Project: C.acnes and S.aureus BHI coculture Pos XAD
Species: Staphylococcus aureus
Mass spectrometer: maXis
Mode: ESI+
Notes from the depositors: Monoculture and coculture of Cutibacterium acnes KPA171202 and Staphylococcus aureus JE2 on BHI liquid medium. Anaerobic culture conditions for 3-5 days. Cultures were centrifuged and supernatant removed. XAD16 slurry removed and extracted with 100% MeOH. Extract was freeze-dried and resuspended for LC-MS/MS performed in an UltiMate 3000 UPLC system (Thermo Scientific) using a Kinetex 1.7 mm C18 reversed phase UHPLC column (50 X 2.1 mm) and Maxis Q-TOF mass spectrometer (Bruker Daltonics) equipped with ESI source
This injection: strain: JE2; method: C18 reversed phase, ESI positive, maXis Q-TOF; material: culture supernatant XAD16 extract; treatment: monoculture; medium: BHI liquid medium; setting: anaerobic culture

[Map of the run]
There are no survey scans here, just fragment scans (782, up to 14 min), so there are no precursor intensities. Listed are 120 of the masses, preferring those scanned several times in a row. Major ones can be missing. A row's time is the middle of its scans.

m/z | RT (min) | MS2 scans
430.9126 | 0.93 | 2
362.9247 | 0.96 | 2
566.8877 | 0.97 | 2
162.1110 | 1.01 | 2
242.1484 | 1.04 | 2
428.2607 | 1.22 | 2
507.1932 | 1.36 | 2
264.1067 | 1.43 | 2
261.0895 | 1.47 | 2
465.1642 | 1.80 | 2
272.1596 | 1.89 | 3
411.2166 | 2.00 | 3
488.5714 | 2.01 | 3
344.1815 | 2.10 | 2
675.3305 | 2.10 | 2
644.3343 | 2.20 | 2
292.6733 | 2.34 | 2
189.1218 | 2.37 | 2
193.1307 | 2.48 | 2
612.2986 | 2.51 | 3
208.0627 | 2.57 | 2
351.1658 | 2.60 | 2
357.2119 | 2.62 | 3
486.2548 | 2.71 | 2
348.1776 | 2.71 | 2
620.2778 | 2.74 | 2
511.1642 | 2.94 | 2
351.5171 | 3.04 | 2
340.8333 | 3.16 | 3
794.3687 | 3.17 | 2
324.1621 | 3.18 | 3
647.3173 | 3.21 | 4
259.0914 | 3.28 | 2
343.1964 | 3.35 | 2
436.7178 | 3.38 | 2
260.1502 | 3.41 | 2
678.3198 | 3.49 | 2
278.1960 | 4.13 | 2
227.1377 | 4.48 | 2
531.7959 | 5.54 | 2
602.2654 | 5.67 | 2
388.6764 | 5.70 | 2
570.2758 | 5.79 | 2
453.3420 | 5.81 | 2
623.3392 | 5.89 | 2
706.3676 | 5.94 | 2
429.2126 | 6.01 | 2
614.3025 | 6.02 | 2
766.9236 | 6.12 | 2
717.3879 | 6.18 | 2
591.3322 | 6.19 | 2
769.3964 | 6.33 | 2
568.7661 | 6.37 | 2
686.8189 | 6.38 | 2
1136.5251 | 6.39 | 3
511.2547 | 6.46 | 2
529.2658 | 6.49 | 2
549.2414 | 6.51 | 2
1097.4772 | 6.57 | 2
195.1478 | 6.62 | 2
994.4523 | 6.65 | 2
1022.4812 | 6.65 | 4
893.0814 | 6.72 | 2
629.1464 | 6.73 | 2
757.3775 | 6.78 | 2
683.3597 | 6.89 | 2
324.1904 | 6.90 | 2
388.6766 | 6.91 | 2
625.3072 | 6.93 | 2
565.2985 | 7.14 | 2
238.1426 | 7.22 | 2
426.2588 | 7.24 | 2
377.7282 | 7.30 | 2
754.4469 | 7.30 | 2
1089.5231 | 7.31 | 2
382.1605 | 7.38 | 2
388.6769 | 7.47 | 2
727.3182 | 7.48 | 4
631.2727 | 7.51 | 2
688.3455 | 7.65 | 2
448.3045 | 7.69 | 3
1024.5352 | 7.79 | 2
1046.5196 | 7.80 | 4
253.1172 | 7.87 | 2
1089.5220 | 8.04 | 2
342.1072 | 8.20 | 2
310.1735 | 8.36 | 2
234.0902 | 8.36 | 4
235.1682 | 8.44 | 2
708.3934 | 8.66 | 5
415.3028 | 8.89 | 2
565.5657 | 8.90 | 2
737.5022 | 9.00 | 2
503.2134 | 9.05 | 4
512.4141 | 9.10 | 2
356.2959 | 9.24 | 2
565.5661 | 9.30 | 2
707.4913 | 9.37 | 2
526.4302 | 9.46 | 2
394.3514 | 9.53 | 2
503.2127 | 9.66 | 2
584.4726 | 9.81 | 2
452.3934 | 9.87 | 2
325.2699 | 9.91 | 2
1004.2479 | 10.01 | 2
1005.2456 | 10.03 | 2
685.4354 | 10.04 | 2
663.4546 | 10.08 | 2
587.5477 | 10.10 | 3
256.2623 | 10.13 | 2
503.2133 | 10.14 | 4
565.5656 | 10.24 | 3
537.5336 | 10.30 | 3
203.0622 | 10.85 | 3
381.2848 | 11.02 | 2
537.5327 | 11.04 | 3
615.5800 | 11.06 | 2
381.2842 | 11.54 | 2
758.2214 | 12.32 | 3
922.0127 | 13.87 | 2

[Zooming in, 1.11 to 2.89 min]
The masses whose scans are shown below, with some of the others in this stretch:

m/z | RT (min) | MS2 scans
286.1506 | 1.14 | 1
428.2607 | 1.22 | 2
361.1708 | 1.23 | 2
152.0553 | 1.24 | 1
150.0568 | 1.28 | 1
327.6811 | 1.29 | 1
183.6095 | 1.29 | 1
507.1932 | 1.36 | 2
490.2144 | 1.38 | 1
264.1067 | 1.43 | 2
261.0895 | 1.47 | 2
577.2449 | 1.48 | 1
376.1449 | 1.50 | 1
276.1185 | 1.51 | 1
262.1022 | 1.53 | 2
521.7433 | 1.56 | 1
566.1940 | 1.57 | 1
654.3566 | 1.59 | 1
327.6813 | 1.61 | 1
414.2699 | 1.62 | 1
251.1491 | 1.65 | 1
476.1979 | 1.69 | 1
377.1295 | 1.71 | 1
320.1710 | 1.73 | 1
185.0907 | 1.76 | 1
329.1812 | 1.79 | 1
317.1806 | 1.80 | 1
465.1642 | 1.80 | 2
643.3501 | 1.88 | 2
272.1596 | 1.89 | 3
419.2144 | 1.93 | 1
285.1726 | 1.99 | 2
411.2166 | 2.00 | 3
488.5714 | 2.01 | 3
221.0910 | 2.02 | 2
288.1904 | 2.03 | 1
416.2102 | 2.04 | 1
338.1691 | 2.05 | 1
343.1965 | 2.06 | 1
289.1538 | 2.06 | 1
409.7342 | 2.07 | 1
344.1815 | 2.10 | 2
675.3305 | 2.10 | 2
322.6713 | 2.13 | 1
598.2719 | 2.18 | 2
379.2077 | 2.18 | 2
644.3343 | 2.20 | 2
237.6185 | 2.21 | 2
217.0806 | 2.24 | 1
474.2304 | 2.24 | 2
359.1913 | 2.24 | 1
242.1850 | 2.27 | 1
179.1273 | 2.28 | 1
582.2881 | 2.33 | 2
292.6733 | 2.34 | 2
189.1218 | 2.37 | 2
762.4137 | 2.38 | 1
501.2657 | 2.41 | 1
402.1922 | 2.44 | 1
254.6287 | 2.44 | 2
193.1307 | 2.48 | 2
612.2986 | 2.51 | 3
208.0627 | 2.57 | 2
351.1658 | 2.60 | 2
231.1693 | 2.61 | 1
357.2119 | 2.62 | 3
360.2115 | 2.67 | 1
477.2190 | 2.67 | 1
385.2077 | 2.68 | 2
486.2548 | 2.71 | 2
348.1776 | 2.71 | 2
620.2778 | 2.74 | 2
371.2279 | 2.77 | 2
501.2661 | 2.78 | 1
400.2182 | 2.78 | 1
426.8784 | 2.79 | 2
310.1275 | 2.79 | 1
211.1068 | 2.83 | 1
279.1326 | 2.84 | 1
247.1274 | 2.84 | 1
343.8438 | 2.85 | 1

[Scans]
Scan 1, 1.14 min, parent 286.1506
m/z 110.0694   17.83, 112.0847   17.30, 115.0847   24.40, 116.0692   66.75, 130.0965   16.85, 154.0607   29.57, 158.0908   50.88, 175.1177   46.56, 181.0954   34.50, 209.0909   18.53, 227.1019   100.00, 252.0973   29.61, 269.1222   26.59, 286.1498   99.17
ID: Likely formula C11H19N5O4 ([M+H]+, ion C11H20N5O4+). Likely class: Carboxylic acids and derivatives.
Annotated peaks: 286.1498: C11H20N5O4+ precursor; 269.1222: C11H17N4O4+; 227.1019: C10H15N2O4+; 209.0909: C10H13N2O3+; 175.1177: C6H15N4O2+; 158.0908: C6H12N3O2+; 154.0607: C6H8N3O2+; 130.0965: C5H12N3O+
Ranked candidates for C11H19N5O4 [M+H]+: NC(N)=NCCCC(NC(=O)C1CCC(=O)N1)C(=O)O, p=20%; not listed, p=80%

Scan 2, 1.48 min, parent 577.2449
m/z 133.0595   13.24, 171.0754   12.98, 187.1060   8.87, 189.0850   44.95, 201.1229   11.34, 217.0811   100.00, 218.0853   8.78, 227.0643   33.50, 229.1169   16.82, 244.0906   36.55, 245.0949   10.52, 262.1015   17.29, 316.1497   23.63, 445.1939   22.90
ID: Likely formula C22H36N6O12 ([M+H]+, ion C22H37N6O12+). Likely class: Carboxylic acids and derivatives.
Annotated peaks: 316.1497: C13H22N3O6+; 262.1015: C9H16N3O6+; 229.1169: C10H17N2O4+; 217.0811: C8H13N2O5+; 201.1229: C9H17N2O3+; 171.0754: C7H11N2O3+; 133.0595: C4H9N2O3+

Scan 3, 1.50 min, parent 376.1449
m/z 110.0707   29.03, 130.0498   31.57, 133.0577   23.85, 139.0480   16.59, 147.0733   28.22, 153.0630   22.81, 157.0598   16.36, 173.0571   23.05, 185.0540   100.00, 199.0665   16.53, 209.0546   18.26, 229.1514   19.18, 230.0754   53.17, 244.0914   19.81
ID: Tentatively Asp-Asn-Gln, NC(=O)CCC(NC(=O)C(CC(N)=O)NC(=O)C(N)CC(=O)O)C(=O)O or a related isomer (C13H21N5O8, [M+H]+). This scan alone may not settle the call.
Annotated peaks: 244.0914: C9H14N3O5+; 230.0754: C8H12N3O5+; 209.0546: C9H9N2O4+; 173.0571: C9H7N3O+•; 157.0598: C6H9N2O3+; 130.0498: C5H8NO3+; 110.0707: C5H8N3+
Ranked candidates for C13H21N5O8 [M+H]+: Asp-Asn-Gln, NC(=O)CCC(NC(=O)C(CC(N)=O)NC(=O)C(N)CC(=O)O)C(=O)O, p=11%; Asn-Asp-Gln, NC(=O)CCC(NC(=O)C(CC(=O)O)NC(=O)C(N)CC(N)=O)C(=O)O, p=3%; not listed, p=86%

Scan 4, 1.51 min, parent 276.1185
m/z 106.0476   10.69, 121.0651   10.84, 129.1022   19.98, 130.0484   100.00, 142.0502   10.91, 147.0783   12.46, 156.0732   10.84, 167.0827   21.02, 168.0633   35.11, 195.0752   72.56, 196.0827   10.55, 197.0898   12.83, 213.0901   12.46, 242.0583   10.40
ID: Ion formula probably C10H18N3O6+. Likely class: Carboxylic acids and derivatives.
Annotated peaks: 196.0827: C9H12N2O3+•; 195.0752: C9H11N2O3+; 147.0783: C8H9N3+•; 142.0502: C6H8NO3+; 129.1022: C6H13N2O+; 121.0651: C8H9O+

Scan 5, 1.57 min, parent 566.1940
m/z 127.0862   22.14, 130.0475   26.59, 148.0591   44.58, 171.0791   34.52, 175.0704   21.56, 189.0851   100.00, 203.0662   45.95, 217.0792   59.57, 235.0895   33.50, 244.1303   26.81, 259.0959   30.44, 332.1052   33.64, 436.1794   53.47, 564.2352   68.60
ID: Likely formula C20H31N5O14 ([M+H]+, ion C20H32N5O14+). Likely class: Polypeptides. This scan alone may not settle the call.
Annotated peaks: 217.0792: C6H11N5O4+•; 203.0662: C7H11N2O5+; 175.0704: C6H11N2O4+; 171.0791: C12H11O+; 148.0591: C5H10NO4+; 127.0862: C6H11N2O+
Ranked candidates for C20H31N5O14 [M+H]+: NC(CO)C(=O)NC(CCC(=O)O)C(=O)NC(CC(=O)O)C(=O)NC(CO)C(=O)NC(CCC(=O)O)C(=O)O (in silico), p=8%; CC(O)C(NC(=O)C(N)CC(=O)O)C(=O)NC(CC(=O)O)C(=O)NC(CO)C(=O)NC(CCC(=O)O)C(=O)O (in silico), p=4%; not listed, p=88%

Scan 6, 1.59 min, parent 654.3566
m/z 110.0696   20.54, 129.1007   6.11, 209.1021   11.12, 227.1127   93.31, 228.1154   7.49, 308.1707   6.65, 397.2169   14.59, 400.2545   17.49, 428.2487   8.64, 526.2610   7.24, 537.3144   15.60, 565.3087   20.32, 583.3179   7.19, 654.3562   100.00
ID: Likely formula C28H47N9O9 ([M+H]+, ion C28H48N9O9+). Likely class: Polypeptides.
Annotated peaks: 654.3562: C28H48N9O9+ precursor; 583.3179: C25H43N8O8+; 565.3087: C25H41N8O7+; 537.3144: C24H41N8O6+

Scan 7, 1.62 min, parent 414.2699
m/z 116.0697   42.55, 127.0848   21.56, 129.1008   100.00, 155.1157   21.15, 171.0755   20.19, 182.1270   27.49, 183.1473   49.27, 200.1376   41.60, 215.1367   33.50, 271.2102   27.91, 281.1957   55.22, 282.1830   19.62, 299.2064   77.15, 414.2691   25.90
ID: Likely formula C19H35N5O5 ([M+H]+, ion C19H36N5O5+).
Annotated peaks: 414.2691: C19H36N5O5+ precursor; 299.2064: C14H27N4O3+; 281.1957: C14H25N4O2+; 271.2102: C13H27N4O2+; 200.1376: C9H18N3O2+; 182.1270: C9H16N3O+; 171.0755: C7H11N2O3+; 116.0697: C5H10NO2+

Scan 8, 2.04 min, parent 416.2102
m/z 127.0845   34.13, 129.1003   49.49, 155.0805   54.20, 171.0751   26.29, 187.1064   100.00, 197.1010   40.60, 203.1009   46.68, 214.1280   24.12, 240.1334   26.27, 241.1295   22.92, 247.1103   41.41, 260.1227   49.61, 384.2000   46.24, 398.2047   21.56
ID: Small ions: 171.0751 C7H11N2O3+. Formula: undetermined. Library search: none.

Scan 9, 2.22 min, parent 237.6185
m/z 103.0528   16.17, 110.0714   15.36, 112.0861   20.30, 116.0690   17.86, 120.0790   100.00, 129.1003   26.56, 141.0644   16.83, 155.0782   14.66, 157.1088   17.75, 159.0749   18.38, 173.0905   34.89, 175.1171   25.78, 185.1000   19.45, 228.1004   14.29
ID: Formula: undetermined. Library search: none.

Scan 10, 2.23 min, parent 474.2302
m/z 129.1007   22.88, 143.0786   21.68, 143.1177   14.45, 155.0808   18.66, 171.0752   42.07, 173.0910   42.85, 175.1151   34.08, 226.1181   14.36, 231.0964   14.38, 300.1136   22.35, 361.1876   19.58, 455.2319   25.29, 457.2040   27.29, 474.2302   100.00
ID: Mass differences fit NH3 to 457.2040. Small ions: 173.0910 C7H13N2O3+, 171.0752 C7H11N2O3+, 143.1177 C7H15N2O+. Formula: undetermined. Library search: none.

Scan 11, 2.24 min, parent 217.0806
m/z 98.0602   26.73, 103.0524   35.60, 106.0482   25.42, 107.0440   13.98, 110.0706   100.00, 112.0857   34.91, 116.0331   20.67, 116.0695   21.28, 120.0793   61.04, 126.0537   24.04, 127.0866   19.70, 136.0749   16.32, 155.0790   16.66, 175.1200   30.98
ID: Small ions: 127.0866 C6H11N2O+, 116.0695 C5H10NO2+, 116.0331 C4H6NO3+, 110.0706 C5H8N3+, 98.0602 C5H8NO+. Commonly read as 110.0706 (histidine immonium), though other structures fit. Formula: undetermined. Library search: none.

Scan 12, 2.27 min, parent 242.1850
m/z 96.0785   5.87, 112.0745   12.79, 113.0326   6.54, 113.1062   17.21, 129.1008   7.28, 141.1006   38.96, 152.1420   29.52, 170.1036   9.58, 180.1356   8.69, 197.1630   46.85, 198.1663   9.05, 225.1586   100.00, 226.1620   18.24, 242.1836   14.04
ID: Likely formula C12H23N3O2 ([M+H]+, ion C12H24N3O2+).
Annotated peaks: 242.1836: C12H24N3O2+ precursor; 225.1586: C12H21N2O2+; 197.1630: C11H21N2O+; 152.1420: C10H18N+; 129.1008: C6H13N2O+; 113.1062: C6H13N2+; 112.0745: C6H10NO+
Ranked candidates for C12H23N3O2 [M+H]+: 3-(4-aminobutyl)-6-(2-methylpropyl)piperazine-2,5-dione, CC(C)CC1NC(=O)C(CCCCN)NC1=O, p=25%; 3-(4-aminobutyl)-6-[(2S)-butan-2-yl]piperazine-2,5-dione, CCC(C)C1NC(=O)C(CCCCN)NC1=O (in silico), p=6%; not listed, p=69%

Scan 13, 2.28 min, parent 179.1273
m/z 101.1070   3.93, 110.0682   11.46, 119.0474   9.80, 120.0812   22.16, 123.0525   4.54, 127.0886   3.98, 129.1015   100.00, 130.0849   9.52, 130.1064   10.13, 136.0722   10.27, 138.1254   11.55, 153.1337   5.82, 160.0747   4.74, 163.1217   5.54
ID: Formula: undetermined. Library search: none.

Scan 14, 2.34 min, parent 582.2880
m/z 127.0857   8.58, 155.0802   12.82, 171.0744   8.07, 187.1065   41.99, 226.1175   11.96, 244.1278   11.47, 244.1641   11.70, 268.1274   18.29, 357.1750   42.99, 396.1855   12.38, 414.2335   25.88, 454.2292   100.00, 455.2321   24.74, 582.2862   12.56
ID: Likely formula C25H39N7O9 ([M+H]+, ion C25H40N7O9+).
Annotated peaks: 582.2862: C25H40N7O9+ precursor; 454.2292: C20H32N5O7+; 414.2335: C18H32N5O6+; 396.1855: C17H26N5O6+; 357.1750: C15H25N4O6+; 268.1274: C12H18N3O4+; 244.1641: C11H22N3O3+; 244.1278: C10H18N3O4+; 226.1175: C10H16N3O3+; 187.1065: C8H15N2O3+; 155.0802: C7H11N2O2+; 127.0857: C6H11N2O+
Ranked candidates for C25H39N7O9 [M+H]+: CC(N)C(=O)NCC(=O)N1CCCC1C(=O)N1CC(O)CC1C(=O)NCC(=O)N1CCCC1C(=O)NC(C)C(=O)O (in silico), p=16%; not listed, p=84%

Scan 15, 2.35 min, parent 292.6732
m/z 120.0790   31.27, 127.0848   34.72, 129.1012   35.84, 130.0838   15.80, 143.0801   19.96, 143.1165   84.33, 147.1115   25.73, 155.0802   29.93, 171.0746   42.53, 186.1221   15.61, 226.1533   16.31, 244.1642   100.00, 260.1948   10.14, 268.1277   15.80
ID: Formula: undetermined. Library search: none.

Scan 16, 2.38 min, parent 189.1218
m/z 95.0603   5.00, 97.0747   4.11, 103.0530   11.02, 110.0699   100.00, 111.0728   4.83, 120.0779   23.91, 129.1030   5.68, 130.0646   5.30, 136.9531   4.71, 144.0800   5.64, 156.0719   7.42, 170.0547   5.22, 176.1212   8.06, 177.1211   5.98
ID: Ion formula probably C8H17N2O3+. This scan alone may not settle the call.

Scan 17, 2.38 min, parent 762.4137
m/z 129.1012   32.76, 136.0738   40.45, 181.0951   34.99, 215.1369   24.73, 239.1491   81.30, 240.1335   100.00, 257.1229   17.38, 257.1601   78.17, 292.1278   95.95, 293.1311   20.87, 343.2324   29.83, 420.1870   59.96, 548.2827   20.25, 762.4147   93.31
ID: Likely formula C35H55N9O10 ([M+H]+, ion C35H56N9O10+). Likely class: Polypeptides.
Annotated peaks: 762.4147: C35H56N9O10+ precursor; 257.1601: C11H21N4O3+; 240.1335: C11H18N3O3+; 181.0951: C7H11N5O+•; 136.0738: C6H8N4+•; 129.1012: C6H13N2O+
Ranked candidates for C35H55N9O10 [M+H]+: CC(C)C(NC(=O)C1CCCN1C(=O)C(CCCCN)NC(=O)C(CCC(N)=O)NC(=O)C(CCC(N)=O)NC(=O)C(N)Cc1ccc(O)cc1)C(=O)O (in silico), p=21%; not listed, p=79%

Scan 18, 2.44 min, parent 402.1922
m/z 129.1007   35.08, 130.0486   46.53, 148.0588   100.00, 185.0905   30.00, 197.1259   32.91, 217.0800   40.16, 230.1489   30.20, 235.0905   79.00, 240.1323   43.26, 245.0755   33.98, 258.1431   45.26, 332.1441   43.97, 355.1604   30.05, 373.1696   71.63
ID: Small ions: 130.0486 C5H8NO3+. Formula: undetermined. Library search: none.

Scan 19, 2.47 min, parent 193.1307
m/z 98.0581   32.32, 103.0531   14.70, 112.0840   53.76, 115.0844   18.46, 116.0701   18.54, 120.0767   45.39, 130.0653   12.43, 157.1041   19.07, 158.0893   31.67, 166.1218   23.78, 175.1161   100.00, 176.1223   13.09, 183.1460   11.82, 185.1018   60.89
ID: Mass differences fit C6H6 to 115.0844. Small ions: 116.0701 C5H10NO2+, 103.0531 C8H7+. Formula: undetermined. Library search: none.

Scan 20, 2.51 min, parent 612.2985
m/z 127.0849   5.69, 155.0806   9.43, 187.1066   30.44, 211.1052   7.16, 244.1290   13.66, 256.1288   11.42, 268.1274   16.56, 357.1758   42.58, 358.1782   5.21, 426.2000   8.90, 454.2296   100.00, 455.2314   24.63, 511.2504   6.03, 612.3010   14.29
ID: Ion formula probably C26H42N7O10+.
Annotated peaks: 612.3010: C26H42N7O10+ precursor; 511.2504: C22H35N6O8+; 426.2000: C23H28N3O5+; 268.1274: C12H18N3O4+; 187.1066: C8H15N2O3+; 155.0806: C7H11N2O2+

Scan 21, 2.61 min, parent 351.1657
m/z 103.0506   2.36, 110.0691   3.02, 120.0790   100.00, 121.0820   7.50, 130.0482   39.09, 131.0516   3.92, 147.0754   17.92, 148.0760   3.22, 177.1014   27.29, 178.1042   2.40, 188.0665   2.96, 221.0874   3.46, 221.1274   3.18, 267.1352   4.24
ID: Composition C16H23N4O5+; not identified further.

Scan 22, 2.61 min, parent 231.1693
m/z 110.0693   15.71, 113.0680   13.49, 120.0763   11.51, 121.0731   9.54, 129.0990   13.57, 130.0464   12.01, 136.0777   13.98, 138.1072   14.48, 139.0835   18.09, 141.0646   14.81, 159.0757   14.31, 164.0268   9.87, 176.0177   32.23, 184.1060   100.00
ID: Small ions: 159.0757 C6H11N2O3+. Formula: undetermined. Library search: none.

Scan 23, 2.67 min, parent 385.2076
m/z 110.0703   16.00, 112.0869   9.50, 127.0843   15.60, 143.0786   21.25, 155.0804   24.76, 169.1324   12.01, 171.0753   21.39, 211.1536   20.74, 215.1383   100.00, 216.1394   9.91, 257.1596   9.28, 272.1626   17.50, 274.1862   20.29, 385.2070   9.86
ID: Ion formula probably C17H29N4O6+.
Annotated peaks: 385.2070: C17H29N4O6+ precursor; 257.1596: C11H21N4O3+; 215.1383: C10H19N2O3+; 211.1536: C10H19N4O+; 171.0753: C7H11N2O3+; 169.1324: C9H17N2O+; 155.0804: C7H11N2O2+; 112.0869: C5H10N3+; 110.0703: C5H8N3+

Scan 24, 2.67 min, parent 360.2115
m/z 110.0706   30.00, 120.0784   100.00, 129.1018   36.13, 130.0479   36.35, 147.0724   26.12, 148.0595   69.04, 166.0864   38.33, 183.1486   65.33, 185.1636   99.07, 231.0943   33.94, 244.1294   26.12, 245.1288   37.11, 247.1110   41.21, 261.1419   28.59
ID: Likely formula C16H29N3O6 ([M+H]+, ion C16H30N3O6+).
Annotated peaks: 245.1288: C14H17N2O2+; 244.1294: C10H18N3O4+; 185.1636: C10H21N2O+; 183.1486: C10H19N2O+; 166.0864: C9H12NO2+; 148.0595: C5H10NO4+; 129.1018: C6H13N2O+; 110.0706: C5H8N3+
Ranked candidates for C16H29N3O6 [M+H]+: Val-Leu-Glu, CC(C)CC(NC(=O)C(N)C(C)C)C(=O)NC(CCC(=O)O)C(=O)O, p=6%; Val-Ile-Glu, CCC(C)C(NC(=O)C(N)C(C)C)C(=O)NC(CCC(=O)O)C(=O)O, p=4%; not listed, p=90%

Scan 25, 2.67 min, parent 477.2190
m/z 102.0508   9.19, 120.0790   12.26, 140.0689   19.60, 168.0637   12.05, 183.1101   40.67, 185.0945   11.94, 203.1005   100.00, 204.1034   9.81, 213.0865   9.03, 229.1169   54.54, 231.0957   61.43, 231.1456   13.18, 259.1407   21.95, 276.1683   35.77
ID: Likely formula C19H32N4O10 ([M+H]+, ion C19H33N4O10+). Likely class: Polypeptides.
Annotated peaks: 276.1683: C15H22N3O2+; 231.0957: C9H15N2O5+; 229.1169: C10H17N2O4+; 213.0865: C9H13N2O4+; 168.0637: C6H8N4O2+•; 140.0689: C5H8N4O+•
Ranked candidates for C19H32N4O10 [M+H]+: CC(C)C(NC(=O)C(CCC(=O)O)NC(=O)C(CCC(=O)O)NC(=O)C(N)C(C)O)C(=O)O (in silico), p=14%; not listed, p=86%

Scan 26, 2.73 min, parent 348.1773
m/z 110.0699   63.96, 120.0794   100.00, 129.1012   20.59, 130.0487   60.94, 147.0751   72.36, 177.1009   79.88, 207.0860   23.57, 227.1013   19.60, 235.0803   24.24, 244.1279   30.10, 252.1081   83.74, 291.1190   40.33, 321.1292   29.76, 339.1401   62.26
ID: Small ions: 147.0751 C5H11N2O3+, 130.0487 C5H8NO3+. Formula: undetermined. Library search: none.

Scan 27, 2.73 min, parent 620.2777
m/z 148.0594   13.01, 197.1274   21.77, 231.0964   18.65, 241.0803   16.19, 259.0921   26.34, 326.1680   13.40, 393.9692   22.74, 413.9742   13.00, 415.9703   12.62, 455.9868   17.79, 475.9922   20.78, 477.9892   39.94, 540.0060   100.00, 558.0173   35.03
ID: Likely formula C25H41N5O13 ([M+H]+, ion C25H42N5O13+). Much of the strong signal is not assigned to this ion.

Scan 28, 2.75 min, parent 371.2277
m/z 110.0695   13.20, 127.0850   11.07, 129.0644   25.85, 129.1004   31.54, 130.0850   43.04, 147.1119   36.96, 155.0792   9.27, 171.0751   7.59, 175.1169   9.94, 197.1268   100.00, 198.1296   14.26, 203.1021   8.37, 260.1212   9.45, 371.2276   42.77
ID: Likely formula C17H30N4O5 ([M+H]+, ion C17H31N4O5+).
Annotated peaks: 371.2276: C17H31N4O5+ precursor; 203.1021: C8H15N2O4+; 197.1268: C10H17N2O2+; 171.0751: C7H11N2O3+; 147.1119: C6H15N2O2+; 130.0850: C6H12NO2+
Ranked candidates for C17H30N4O5 [M+H]+: Pyroglutamylisoleucyllysine, CCC(C)C(NC(=O)C1CCC(=O)N1)C(=O)NC(CCCCN)C(=O)O, p=12%; PyroGlu-Leu-Lys, CC(C)CC(NC(=O)C1CCC(=O)N1)C(=O)NC(CCCCN)C(=O)O, p=11%; not listed, p=77%

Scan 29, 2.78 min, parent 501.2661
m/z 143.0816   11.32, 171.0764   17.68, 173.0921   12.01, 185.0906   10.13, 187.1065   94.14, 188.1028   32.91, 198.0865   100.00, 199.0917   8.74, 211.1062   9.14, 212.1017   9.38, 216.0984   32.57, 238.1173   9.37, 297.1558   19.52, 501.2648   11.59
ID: Ion formula probably C21H37N6O8+.
Annotated peaks: 501.2648: C21H37N6O8+ precursor; 297.1558: C13H21N4O4+; 238.1173: C11H16N3O3+; 212.1017: C9H14N3O3+; 211.1062: C10H15N2O3+; 198.0865: C8H12N3O3+; 188.1028: C7H14N3O3+; 187.1065: C8H15N2O3+; 185.0906: C8H13N2O3+; 173.0921: C7H13N2O3+; 171.0764: C7H11N2O3+; 143.0816: C6H11N2O2+

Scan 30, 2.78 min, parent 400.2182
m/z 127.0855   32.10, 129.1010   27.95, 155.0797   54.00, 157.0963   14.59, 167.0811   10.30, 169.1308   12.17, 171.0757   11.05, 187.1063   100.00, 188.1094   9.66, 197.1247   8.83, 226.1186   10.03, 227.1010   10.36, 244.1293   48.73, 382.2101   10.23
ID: Likely formula C17H29N5O6 ([M+H]+, ion C17H30N5O6+). Likely class: Polypeptides.
Annotated peaks: 244.1293: C10H18N3O4+; 227.1010: C10H15N2O4+; 226.1186: C10H16N3O3+; 197.1247: C5H17N4O4+; 187.1063: C8H15N2O3+; 171.0757: C7H11N2O3+; 167.0811: C8H11N2O2+; 157.0963: C7H13N2O2+; 155.0797: C5H9N5O+•; 129.1010: C6H13N2O+; 127.0855: C6H11N2O+

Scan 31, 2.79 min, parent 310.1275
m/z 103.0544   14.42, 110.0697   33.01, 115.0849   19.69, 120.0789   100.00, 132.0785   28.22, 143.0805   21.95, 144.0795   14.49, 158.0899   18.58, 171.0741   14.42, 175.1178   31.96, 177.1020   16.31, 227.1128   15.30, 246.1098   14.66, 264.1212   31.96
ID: Ion formula probably C15H20NO6+. This scan alone may not settle the call.

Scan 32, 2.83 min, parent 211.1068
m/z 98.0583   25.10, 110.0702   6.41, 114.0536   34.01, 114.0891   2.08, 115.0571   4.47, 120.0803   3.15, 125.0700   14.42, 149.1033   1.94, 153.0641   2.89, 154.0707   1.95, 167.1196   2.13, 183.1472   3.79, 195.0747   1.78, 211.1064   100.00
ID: Likely formula C10H14N2O3 ([M+H]+, ion C10H15N2O3+). This scan alone may not settle the call.
Annotated peaks: 211.1064: C10H15N2O3+ precursor; 195.0747: C9H11N2O3+; 125.0700: C6H9N2O+; 120.0803: C8H10N+; 114.0536: C5H8NO2+

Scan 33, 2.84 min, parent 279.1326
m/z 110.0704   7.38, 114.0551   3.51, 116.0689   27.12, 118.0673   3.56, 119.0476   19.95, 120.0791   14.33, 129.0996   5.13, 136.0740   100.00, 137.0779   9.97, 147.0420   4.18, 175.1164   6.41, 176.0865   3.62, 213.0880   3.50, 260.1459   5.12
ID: Composition C14H19N2O4+; not identified further. This scan alone may not settle the call.

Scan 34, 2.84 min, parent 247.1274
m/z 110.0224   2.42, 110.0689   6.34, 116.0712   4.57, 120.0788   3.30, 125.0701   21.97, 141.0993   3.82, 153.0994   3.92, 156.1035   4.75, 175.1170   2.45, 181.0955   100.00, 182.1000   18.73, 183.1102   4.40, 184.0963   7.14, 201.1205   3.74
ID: Likely formula C10H18N2O5 ([M+H]+, ion C10H19N2O5+). Likely class: Carboxylic acids and derivatives. This scan alone may not settle the call.
Annotated peaks: 184.0963: C9H14NO3+; 181.0955: C9H13N2O2+; 125.0701: C6H9N2O+; 116.0712: C5H10NO2+

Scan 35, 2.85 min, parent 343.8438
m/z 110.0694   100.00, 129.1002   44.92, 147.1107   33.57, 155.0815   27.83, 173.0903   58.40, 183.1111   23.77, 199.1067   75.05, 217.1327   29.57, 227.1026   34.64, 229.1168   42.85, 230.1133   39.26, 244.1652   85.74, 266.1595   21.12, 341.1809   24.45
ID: Formula: undetermined. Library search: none.

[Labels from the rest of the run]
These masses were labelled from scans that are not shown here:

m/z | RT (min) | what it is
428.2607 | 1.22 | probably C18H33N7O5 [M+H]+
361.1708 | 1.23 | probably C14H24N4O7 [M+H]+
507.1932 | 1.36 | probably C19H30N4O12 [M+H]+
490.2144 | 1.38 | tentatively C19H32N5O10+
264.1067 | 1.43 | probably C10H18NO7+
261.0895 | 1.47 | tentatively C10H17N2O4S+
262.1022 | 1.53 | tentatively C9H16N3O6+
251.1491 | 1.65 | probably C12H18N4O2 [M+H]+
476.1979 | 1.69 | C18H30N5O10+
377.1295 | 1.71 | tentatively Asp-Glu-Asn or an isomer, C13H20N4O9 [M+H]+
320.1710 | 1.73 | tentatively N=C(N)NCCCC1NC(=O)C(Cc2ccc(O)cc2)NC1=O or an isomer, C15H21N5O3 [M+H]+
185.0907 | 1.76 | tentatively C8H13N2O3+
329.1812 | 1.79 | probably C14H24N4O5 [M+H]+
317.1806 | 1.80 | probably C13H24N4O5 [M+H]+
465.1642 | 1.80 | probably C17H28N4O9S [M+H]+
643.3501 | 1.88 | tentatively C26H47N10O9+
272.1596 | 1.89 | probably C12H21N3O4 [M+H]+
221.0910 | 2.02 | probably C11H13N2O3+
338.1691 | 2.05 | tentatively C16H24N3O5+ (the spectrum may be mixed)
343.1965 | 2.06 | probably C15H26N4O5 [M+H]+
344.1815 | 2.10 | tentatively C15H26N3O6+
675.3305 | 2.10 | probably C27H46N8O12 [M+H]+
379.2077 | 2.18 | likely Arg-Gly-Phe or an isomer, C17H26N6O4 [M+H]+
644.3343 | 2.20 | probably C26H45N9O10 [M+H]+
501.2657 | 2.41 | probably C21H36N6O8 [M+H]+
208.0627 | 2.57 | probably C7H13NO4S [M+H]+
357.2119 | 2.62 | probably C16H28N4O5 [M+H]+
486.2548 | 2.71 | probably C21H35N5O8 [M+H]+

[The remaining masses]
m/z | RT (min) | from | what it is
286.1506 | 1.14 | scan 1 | probably C11H19N5O4 [M+H]+
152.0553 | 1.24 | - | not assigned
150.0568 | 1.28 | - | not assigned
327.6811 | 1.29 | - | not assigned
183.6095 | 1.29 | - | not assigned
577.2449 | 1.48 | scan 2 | probably C22H36N6O12 [M+H]+
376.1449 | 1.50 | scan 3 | tentatively Asp-Asn-Gln or an isomer, C13H21N5O8 [M+H]+
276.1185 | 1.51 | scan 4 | tentatively C10H18N3O6+
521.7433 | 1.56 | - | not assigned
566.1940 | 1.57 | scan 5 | probably C20H31N5O14 [M+H]+
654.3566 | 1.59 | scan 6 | probably C28H47N9O9 [M+H]+
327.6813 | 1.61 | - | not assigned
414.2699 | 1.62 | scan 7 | probably C19H35N5O5 [M+H]+
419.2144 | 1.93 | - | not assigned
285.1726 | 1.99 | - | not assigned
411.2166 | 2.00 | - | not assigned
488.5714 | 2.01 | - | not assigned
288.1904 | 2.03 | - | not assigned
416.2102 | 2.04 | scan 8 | not assigned
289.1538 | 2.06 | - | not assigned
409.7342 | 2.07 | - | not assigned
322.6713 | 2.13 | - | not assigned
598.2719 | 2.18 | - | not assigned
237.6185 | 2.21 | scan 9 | not assigned
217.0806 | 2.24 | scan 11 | not assigned
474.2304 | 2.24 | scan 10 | not assigned
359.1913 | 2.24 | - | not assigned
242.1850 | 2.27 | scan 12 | probably C12H23N3O2 [M+H]+
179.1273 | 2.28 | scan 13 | not assigned
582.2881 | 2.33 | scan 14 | probably C25H39N7O9 [M+H]+
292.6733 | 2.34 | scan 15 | not assigned
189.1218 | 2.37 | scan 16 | tentatively C8H17N2O3+
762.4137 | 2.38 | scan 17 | probably C35H55N9O10 [M+H]+
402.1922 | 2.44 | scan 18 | not assigned
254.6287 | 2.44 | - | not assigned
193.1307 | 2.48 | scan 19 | not assigned
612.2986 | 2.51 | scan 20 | tentatively C26H42N7O10+
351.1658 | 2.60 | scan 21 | probably C16H23N4O5+
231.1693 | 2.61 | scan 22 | not assigned
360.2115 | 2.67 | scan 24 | probably C16H29N3O6 [M+H]+
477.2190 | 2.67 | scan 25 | probably C19H32N4O10 [M+H]+
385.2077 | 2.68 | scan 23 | tentatively C17H29N4O6+
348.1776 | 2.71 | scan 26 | not assigned
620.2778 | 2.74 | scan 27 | probably C25H41N5O13 [M+H]+ (the spectrum may be mixed)
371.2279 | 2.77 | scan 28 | probably C17H30N4O5 [M+H]+
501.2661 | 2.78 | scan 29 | tentatively C21H37N6O8+
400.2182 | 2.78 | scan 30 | probably C17H29N5O6 [M+H]+
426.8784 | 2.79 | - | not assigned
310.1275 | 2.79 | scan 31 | tentatively C15H20NO6+
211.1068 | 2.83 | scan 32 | probably C10H14N2O3 [M+H]+
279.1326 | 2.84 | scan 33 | probably C14H19N2O4+
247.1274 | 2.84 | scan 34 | probably C10H18N2O5 [M+H]+
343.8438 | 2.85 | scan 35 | not assigned